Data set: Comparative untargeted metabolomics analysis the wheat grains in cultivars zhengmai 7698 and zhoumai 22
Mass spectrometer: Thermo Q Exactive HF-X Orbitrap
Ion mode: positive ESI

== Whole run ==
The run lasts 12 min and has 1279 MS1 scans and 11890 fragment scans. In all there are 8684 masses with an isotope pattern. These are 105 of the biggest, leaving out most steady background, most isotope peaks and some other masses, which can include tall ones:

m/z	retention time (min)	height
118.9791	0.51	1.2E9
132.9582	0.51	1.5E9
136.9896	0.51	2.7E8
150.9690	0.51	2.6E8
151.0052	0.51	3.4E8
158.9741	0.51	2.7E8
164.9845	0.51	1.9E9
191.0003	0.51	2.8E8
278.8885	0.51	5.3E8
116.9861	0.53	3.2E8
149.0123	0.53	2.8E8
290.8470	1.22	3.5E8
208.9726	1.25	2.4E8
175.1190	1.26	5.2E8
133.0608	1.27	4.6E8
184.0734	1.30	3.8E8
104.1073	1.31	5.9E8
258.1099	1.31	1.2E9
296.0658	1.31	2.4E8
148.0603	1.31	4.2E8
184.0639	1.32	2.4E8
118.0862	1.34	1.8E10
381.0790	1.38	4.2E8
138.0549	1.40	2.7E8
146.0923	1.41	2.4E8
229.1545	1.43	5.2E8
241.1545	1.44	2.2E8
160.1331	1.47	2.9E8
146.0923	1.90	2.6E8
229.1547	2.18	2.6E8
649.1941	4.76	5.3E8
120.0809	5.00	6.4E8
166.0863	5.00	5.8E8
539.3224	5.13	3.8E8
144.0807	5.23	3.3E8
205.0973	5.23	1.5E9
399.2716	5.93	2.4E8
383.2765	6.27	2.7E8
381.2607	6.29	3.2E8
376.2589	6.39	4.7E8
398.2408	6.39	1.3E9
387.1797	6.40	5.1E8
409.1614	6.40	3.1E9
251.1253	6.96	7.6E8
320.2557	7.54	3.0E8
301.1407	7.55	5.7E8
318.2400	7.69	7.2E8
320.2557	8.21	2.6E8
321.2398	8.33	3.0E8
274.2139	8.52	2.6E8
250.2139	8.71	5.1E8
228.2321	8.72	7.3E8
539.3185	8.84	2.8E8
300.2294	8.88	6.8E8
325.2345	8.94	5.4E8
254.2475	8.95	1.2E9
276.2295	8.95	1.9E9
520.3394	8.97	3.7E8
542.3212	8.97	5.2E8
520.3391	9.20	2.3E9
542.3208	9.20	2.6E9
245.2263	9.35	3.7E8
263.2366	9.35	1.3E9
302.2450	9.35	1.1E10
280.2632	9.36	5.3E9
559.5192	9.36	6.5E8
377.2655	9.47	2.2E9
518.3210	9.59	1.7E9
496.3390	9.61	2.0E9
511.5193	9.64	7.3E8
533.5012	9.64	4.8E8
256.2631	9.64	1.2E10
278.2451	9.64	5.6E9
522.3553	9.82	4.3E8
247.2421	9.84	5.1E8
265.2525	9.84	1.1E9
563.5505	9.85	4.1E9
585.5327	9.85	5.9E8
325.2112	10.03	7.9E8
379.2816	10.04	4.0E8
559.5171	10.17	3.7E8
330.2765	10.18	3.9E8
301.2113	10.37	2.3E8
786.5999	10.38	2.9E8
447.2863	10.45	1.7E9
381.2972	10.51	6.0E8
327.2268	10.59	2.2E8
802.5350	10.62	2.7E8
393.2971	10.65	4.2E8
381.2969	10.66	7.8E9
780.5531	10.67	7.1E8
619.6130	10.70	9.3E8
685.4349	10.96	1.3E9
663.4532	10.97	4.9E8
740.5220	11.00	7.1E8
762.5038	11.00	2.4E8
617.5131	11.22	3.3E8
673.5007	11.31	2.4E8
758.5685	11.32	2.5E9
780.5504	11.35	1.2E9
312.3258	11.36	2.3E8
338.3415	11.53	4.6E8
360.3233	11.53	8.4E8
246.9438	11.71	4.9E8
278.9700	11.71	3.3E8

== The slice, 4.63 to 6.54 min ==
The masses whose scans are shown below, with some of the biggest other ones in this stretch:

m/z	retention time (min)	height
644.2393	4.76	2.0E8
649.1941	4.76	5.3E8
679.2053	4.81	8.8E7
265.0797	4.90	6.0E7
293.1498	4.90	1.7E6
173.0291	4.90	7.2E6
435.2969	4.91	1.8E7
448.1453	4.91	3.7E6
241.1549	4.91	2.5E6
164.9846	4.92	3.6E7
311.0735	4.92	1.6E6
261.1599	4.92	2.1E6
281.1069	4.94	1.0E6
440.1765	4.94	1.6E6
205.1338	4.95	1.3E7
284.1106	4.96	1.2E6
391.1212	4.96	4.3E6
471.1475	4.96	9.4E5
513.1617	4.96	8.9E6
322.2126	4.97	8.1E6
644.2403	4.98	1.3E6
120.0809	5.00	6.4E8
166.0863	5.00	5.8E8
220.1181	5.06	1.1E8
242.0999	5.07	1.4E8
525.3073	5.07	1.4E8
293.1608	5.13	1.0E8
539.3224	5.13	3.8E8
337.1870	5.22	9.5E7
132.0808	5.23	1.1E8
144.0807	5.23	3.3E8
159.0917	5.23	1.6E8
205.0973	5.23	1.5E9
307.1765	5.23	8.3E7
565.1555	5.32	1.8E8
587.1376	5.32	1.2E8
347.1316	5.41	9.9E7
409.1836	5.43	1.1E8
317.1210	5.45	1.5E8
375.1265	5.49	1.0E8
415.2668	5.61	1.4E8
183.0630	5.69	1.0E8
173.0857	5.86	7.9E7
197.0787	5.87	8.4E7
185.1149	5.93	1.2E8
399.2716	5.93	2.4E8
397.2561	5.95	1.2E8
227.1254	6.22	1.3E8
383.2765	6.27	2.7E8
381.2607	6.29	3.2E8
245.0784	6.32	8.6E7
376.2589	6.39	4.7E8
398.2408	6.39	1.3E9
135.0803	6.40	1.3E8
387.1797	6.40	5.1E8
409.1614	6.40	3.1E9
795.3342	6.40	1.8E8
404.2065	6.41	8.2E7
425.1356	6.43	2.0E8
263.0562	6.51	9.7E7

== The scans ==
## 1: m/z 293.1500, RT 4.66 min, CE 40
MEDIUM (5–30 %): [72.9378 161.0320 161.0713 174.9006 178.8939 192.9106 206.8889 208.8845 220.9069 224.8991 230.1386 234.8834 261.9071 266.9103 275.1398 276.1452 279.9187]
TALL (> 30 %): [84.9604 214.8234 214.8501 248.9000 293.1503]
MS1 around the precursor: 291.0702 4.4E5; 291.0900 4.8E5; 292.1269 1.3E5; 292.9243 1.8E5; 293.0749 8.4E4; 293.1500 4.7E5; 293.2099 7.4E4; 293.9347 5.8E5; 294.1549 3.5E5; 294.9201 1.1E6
Precursor loses H2O to 275.1398.

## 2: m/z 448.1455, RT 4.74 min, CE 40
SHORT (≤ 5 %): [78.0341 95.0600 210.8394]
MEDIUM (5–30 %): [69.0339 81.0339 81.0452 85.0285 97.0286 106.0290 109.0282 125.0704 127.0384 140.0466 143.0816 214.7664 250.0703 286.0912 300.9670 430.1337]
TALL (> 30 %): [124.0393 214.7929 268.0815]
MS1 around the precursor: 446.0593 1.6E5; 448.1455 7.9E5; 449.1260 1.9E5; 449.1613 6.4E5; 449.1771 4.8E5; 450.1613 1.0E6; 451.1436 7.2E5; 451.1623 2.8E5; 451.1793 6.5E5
C18H26NO12+; most likely C18H25NO12 as [M+H]+. No structure assigned.
Peak assignments: 69.0339: C4H5O+; 78.0341: C5H4N+; 81.0339: C5H5O+; 85.0285: C4H5O2+; 97.0286: C5H5O2+; 106.0290: C6H4NO+; 109.0282: C6H5O2+; 124.0393: C6H6NO2+; 127.0384: C6H7O3+; 268.0815: C12H14NO6+ (C6H12O6 lost); 430.1337: C18H24NO11+ (H2O lost)

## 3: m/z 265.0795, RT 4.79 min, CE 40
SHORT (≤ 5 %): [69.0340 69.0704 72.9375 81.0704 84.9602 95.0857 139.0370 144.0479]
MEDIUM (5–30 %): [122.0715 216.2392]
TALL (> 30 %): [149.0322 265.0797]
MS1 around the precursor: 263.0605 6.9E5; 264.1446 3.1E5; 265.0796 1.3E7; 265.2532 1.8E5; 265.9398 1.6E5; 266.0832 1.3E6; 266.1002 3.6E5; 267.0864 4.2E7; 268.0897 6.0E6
[M+Na]+ of C10H14N2O5, probably Thymidine, Cc1cn(C2CC(O)C(CO)O2)c(=O)[nH]c1=O. Class: Pyrimidine nucleosides.
Peak assignments: 139.0370: C5H8NaO3+ (C5H6N2O2 lost); 149.0322: C5H6N2NaO2+ (C5H8O3 lost); 265.0797: C10H14N2NaO5+ (precursor)
Candidates for C10H14N2O5 [M+Na]+, with the chance of each: Thymidine, Cc1cn(C2CC(O)C(CO)O2)c(=O)[nH]c1=O: 74%; none of these: 26%

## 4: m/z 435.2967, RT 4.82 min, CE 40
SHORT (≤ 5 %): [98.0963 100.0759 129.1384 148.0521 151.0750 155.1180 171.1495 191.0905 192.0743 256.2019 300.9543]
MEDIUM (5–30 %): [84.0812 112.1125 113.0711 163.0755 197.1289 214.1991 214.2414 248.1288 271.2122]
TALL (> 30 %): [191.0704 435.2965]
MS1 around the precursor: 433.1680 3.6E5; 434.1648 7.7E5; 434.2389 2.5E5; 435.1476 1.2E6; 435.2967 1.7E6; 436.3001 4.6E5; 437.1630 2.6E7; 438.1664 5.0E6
Formula candidates: C23H39N4O4+, score 0.41. By mass alone: 113.0711 C5H9N2O+, 112.1125 C7H14N+, 84.0812 C5H10N+.

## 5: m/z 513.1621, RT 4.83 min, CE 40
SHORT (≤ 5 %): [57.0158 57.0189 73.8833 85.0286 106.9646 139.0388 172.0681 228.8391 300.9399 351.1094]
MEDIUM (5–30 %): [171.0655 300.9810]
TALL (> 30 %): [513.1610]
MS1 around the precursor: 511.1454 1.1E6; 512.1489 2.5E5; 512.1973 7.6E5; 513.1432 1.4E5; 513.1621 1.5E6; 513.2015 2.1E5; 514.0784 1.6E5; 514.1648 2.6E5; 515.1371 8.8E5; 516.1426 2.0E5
Precursor loses C6H10O5 to 351.1094. By mass alone: 85.0286 C4H5O2+.

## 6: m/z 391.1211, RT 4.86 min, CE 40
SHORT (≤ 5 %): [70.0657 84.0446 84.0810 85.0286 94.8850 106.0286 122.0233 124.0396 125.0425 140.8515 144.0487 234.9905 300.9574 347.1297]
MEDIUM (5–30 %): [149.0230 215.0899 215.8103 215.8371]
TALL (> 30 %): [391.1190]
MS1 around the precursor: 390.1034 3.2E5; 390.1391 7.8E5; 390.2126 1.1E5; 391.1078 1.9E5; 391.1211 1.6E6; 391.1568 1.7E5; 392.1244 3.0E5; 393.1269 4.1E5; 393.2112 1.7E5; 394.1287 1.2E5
Precursor loses C6H8O6 to 215.0899. By mass alone: 124.0396 C6H6NO2+, 85.0286 C4H5O2+, 84.0810 C5H10N+, 84.0446 C4H6NO+, 70.0657 C4H8N+.

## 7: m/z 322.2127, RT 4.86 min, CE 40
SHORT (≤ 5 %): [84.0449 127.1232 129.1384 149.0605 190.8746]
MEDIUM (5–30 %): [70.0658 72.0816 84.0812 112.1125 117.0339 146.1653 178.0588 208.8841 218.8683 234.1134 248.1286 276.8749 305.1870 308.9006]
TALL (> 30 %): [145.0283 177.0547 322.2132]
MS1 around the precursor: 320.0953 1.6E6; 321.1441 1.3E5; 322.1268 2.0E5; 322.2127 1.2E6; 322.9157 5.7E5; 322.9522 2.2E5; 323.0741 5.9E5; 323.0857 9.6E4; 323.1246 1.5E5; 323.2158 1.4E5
C17H28N3O3+; most likely C17H27N3O3 as [M+H]+. No structure assigned.
Peak assignments: 70.0658: C4H8N+; 72.0816: C4H10N+; 84.0449: C4H6NO+; 84.0812: C5H10N+; 112.1125: C7H14N+; 117.0339: C8H5O+; 127.1232: C7H15N2+ (C10H13NO3 lost); 129.1384: C7H17N2+ (C10H11NO3 lost); 145.0283: C9H5O2+; 146.1653: C7H20N3+ (C10H8O3 lost); 149.0605: C9H9O2+ (C8H19N3O lost); 177.0547: C10H9O3+ (C7H19N3 lost); 234.1134: C13H16NO3+ (C4H12N2 lost); 248.1286: C14H18NO3+ (C3H10N2 lost); 305.1870: C17H25N2O3+ (NH3 lost); 322.2132: C17H28N3O3+ (precursor)

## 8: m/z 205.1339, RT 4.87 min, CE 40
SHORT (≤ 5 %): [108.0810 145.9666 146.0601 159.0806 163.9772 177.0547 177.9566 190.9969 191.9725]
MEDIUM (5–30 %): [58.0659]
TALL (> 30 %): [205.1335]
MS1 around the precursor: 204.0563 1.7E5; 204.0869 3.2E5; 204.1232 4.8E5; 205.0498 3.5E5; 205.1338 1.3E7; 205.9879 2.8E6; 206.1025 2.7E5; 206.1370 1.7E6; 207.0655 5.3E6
C12H17N2O+; most likely C12H16N2O as [M+H]+. No structure assigned.
Peak assignments: 58.0659: C3H8N+ (C9H9NO lost); 205.1335: C12H17N2O+ (precursor)
Candidates for C12H16N2O [M+H]+, with the chance of each: N-Methylcytisine, CN1CC2CC(C1)c1cccc(=O)n1C2: 49%; none of these: 51%

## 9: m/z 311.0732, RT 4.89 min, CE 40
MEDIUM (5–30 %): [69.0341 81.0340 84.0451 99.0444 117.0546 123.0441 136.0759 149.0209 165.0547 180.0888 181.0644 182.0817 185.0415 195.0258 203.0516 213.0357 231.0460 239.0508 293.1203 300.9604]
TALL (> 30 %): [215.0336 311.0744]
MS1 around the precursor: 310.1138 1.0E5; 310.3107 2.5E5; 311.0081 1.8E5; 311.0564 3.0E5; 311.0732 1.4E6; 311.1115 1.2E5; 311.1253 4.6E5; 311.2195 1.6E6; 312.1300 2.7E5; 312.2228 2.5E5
Precursor loses C6H10O5 to 149.0209. By mass alone: 117.0546 C5H9O3+, 99.0444 C5H7O2+, 84.0451 C4H6NO+, 81.0340 C5H5O+, 69.0341 C4H5O+. The spectrum may be mixed.

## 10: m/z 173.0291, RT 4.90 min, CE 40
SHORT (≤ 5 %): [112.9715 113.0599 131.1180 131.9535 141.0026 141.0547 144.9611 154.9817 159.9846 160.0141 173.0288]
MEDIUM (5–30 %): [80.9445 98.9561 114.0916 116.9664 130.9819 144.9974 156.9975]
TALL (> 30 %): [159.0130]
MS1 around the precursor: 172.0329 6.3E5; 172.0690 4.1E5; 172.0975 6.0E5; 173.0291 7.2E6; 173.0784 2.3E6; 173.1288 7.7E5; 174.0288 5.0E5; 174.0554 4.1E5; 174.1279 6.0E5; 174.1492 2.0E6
Probably not a sample metabolite as such: magnesium adduct ion, MgC4H6N4ONa+.

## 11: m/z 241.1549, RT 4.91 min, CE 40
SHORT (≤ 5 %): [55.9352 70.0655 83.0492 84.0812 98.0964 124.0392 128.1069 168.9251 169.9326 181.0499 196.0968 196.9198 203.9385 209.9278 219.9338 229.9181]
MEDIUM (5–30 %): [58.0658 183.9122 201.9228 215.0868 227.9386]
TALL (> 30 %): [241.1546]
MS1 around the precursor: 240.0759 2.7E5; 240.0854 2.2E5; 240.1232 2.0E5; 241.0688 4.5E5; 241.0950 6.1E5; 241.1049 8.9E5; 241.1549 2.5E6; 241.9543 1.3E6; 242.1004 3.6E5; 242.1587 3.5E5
Tentative composition C12H21N2O3+.

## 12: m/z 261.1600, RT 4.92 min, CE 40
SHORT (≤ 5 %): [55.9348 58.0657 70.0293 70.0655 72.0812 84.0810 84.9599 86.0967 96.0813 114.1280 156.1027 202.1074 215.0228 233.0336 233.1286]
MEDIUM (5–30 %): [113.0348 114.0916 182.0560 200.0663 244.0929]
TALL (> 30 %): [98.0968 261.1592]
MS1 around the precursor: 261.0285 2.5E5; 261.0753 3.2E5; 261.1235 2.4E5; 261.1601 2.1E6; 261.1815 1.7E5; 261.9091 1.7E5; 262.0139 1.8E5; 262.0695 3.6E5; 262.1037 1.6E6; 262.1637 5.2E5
Tentative composition C15H21N2O2+.
Peak assignments: 58.0657: C3H8N+; 70.0293: C3H4NO+ (C12H17NO lost); 70.0655: C4H8N+ (C11H13NO2 lost); 72.0812: C4H10N+ (C11H11NO2 lost); 84.0810: C5H10N+ (C10H11NO2 lost); 86.0967: C5H12N+ (C10H9NO2 lost); 96.0813: C6H10N+ (C9H11NO2 lost); 98.0968: C6H12N+ (C9H9NO2 lost); 113.0348: C4H5N2O2+ (C11H16 lost); 114.0916: C6H12NO+ (C9H9NO lost); 233.1286: C13H17N2O2+ (C2H4 lost); 261.1592: C15H21N2O2+ (precursor)

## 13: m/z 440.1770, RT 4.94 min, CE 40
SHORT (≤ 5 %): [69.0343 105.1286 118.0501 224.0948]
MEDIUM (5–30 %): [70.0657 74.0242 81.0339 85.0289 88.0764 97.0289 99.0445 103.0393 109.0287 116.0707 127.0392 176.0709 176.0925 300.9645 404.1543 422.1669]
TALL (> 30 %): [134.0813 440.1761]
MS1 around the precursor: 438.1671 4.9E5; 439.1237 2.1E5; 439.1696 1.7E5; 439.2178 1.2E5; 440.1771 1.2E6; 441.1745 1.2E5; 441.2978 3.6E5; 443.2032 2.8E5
Ion formula C17H30NO12+; adduct and structure open.
Peak assignments: 70.0657: C4H8N+; 74.0242: C2H4NO2+; 81.0339: C5H5O+; 85.0289: C4H5O2+; 88.0764: C4H10NO+; 97.0289: C5H5O2+; 99.0445: C5H7O2+; 103.0393: C4H7O3+; 109.0287: C6H5O2+; 116.0707: C5H10NO2+; 118.0501: C4H8NO3+; 127.0392: C6H7O3+; 134.0813: C5H12NO3+; 176.0709: C10H10NO2+; 176.0925: C7H14NO4+; 422.1669: C17H28NO11+ (H2O lost); 440.1761: C17H30NO12+ (precursor)

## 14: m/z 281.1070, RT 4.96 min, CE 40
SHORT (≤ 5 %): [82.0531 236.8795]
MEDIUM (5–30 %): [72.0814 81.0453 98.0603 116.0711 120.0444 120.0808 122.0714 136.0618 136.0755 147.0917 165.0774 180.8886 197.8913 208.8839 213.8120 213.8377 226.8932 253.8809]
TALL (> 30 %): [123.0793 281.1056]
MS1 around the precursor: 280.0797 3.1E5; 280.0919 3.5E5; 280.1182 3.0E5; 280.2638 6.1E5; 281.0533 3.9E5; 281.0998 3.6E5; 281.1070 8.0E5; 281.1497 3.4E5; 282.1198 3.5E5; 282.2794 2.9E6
Formula candidates: C12H17N4O2S+, score 0.19. By mass alone: 147.0917 C9H11N2+, 122.0714 C6H8N3+, 120.0808 C8H10N+, 116.0711 C5H10NO2+, 98.0603 C5H8NO+, 81.0453 C4H5N2+, 72.0814 C4H10N+. The spectrum may be mixed.

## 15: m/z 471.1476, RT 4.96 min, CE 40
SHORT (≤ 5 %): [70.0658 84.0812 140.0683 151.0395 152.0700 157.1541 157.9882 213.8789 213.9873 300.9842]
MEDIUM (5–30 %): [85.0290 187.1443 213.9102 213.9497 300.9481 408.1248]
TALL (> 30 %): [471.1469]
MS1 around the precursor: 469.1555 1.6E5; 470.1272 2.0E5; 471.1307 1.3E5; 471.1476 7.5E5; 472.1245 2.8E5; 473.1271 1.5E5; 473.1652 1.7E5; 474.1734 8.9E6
By mass alone: 85.0290 C4H5O2+, 84.0812 C5H10N+, 70.0658 C4H8N+.

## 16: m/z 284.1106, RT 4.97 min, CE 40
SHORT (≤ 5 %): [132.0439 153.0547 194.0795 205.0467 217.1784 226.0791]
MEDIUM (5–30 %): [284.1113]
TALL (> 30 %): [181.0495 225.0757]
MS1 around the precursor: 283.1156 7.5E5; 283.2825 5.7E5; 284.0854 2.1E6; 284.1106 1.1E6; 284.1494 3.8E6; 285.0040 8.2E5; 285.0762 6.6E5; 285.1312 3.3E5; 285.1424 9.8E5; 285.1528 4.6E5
C11H19NNaO6+; most likely C11H19NO6 as [M+Na]+. No structure assigned. Class: Carboxylic acids and derivatives. This ion alone may not settle the call. The spectrum may be mixed.
Peak assignments: 181.0495: C9H9O4+; 225.0757: C11H13O5+; 284.1113: C11H19NNaO6+ (precursor)

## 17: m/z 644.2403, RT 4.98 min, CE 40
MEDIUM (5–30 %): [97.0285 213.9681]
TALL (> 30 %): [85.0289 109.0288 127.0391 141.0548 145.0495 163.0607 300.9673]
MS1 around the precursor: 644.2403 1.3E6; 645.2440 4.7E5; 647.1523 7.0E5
Ion formula C25H42NO18+; adduct and structure open.
Peak assignments: 85.0289: C4H5O2+; 97.0285: C5H5O2+; 109.0288: C6H5O2+; 127.0391: C6H7O3+; 141.0548: C7H9O3+; 145.0495: C6H9O4+; 163.0607: C6H11O5+

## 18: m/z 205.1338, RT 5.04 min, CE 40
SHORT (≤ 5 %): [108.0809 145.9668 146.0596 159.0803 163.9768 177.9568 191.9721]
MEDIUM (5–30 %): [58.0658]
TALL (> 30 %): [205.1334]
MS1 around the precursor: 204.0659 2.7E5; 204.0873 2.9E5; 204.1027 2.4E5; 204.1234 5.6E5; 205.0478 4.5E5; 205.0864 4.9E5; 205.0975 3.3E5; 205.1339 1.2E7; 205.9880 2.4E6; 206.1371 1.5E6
C12H17N2O+; most likely C12H16N2O as [M+H]+. No structure assigned.
Peak assignments: 58.0658: C3H8N+ (C9H9NO lost); 205.1334: C12H17N2O+ (precursor)
Candidates for C12H16N2O [M+H]+, with the chance of each: N-Methylcytisine, CN1CC2CC(C1)c1cccc(=O)n1C2: 49%; none of these: 51%

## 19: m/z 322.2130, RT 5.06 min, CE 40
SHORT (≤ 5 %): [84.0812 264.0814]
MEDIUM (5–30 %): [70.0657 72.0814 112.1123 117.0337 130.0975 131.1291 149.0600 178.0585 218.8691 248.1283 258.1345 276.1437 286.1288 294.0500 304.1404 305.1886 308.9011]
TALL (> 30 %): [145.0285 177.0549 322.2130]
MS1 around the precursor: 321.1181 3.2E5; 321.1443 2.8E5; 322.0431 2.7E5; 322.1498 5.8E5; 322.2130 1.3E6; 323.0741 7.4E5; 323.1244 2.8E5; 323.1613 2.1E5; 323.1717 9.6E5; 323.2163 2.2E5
Tentative composition C17H28N3O3+. The call may need more than this one scan.
Peak assignments: 70.0657: C4H8N+; 72.0814: C4H10N+; 84.0812: C5H10N+; 112.1123: C7H14N+; 117.0337: C8H5O+; 130.0975: C5H12N3O+ (C12H16O2 lost); 145.0285: C9H5O2+; 149.0600: C9H9O2+ (C8H19N3O lost); 177.0549: C10H9O3+ (C7H19N3 lost); 248.1283: C14H18NO3+ (C3H10N2 lost); 322.2130: C17H28N3O3+ (precursor)
Candidates for C17H27N3O3 [M+H]+, with the chance of each: COc1cc(C=CC(=O)NCCCCNCCCN)ccc1O: 26%; COc1cc(C=CC(=O)NCCCNCCCCN)ccc1O (in silico): 4%; none of these: 70%

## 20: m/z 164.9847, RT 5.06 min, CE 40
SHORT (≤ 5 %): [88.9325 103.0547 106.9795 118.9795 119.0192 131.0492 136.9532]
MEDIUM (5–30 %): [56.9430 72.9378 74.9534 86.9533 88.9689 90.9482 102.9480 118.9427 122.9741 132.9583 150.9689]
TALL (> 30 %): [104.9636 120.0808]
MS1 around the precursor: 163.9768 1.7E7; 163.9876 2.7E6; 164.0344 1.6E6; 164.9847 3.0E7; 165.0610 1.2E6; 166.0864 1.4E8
Reads as inorganic or metal-containing ion.

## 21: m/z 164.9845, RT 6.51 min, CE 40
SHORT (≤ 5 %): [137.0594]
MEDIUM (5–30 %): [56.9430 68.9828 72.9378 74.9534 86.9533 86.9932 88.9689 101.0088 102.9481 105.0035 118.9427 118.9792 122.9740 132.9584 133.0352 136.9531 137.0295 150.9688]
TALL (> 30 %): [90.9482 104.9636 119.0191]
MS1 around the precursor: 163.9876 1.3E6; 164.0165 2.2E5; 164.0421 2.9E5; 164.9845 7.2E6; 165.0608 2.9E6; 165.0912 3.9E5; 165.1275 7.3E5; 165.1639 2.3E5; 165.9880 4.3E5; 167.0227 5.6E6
Reads as inorganic or metal-containing ion.

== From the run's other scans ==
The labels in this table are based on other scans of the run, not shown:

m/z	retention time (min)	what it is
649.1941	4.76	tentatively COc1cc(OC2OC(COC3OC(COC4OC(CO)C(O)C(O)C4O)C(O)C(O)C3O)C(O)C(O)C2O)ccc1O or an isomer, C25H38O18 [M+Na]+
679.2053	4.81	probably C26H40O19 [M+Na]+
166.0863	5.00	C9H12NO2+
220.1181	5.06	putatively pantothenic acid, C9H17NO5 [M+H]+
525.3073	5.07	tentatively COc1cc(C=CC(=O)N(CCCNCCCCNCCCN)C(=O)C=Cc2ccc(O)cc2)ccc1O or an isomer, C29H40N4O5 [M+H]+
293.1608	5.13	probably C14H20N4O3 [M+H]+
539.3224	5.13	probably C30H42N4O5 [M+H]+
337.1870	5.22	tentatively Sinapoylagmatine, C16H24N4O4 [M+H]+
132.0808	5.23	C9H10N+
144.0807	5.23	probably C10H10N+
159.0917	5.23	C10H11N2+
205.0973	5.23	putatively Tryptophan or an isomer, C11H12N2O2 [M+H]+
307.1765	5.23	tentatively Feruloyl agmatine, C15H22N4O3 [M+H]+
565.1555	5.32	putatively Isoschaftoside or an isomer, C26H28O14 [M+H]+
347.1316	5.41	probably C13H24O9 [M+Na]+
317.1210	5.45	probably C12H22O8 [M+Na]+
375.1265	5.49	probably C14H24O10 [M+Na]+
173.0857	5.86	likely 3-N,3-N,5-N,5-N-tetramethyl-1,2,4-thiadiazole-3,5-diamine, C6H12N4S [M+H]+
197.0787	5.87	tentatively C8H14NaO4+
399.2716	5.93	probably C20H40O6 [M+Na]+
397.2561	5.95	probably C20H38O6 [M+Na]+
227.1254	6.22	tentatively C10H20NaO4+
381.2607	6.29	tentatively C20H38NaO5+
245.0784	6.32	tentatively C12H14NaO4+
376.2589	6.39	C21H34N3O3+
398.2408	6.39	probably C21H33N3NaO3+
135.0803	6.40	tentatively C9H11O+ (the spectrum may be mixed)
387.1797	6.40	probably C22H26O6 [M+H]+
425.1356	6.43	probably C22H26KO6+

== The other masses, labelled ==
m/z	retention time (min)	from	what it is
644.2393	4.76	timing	probably [M+NH4]+ of the molecule that gives 649.1941 (C25H38O18)
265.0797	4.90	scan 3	likely Thymidine, C10H14N2O5 [M+Na]+
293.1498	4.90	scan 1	no label
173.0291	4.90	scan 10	probably a magnesium adduct ion
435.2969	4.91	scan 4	no label
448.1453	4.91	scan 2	probably C18H25NO12 [M+H]+
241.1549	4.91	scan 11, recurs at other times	tentatively C12H21N2O3+ (perhaps background, or a peak's tail)
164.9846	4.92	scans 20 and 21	probably an inorganic or metal-containing ion
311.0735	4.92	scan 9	no label
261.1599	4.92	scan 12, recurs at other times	tentatively C15H21N2O2+ (perhaps background, or a peak's tail)
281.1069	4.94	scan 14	no label
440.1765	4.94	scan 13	C17H30NO12+
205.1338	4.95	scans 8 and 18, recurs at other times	probably C12H16N2O [M+H]+ (perhaps background, or a peak's tail)
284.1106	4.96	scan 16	probably C11H19NO6 [M+Na]+ (the spectrum may be mixed)
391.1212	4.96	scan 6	no label
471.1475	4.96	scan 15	no label
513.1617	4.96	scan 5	no label
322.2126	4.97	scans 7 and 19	probably C17H27N3O3 [M+H]+
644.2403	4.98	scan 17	C25H42NO18+
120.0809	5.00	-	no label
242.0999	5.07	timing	probably [M+Na]+ of the molecule that gives 220.1181 (putatively pantothenic acid)
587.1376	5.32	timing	probably [M+Na]+ of the molecule that gives 565.1555 (putatively Isoschaftoside or an isomer)
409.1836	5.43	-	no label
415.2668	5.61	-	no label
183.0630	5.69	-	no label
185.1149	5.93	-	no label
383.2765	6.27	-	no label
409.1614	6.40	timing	probably [M+Na]+ of the molecule that gives 387.1797 (C22H26O6)
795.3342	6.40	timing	probably [2M+Na]+ of the molecule that gives 387.1797 (C22H26O6)
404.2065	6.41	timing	probably [M+NH4]+ of the molecule that gives 387.1797 (C22H26O6)
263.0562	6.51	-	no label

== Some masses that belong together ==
- At 4.76 min, 2 masses probably come from one molecule, tentatively COc1cc(OC2OC(COC3OC(COC4OC(CO)C(O)C(O)C4O)C(O)C(O)C3O)C(O)C(O)C2O)ccc1O or an isomer (C25H38O18): 649.1941 [M+Na]+ and 644.2393 [M+NH4]+.
- At 5.06 min, 2 masses probably come from one molecule, putatively pantothenic acid (C9H17NO5): 220.1181 [M+H]+ and 242.0999 [M+Na]+.
- At 5.32 min, 2 masses probably come from one molecule, putatively Isoschaftoside or an isomer (C26H28O14): 565.1555 [M+H]+ and 587.1376 [M+Na]+.
- At 6.40 min, 4 masses probably come from one molecule, C22H26O6: 387.1797 [M+H]+, 409.1614 [M+Na]+, 404.2065 [M+NH4]+ and 795.3342 [2M+Na]+.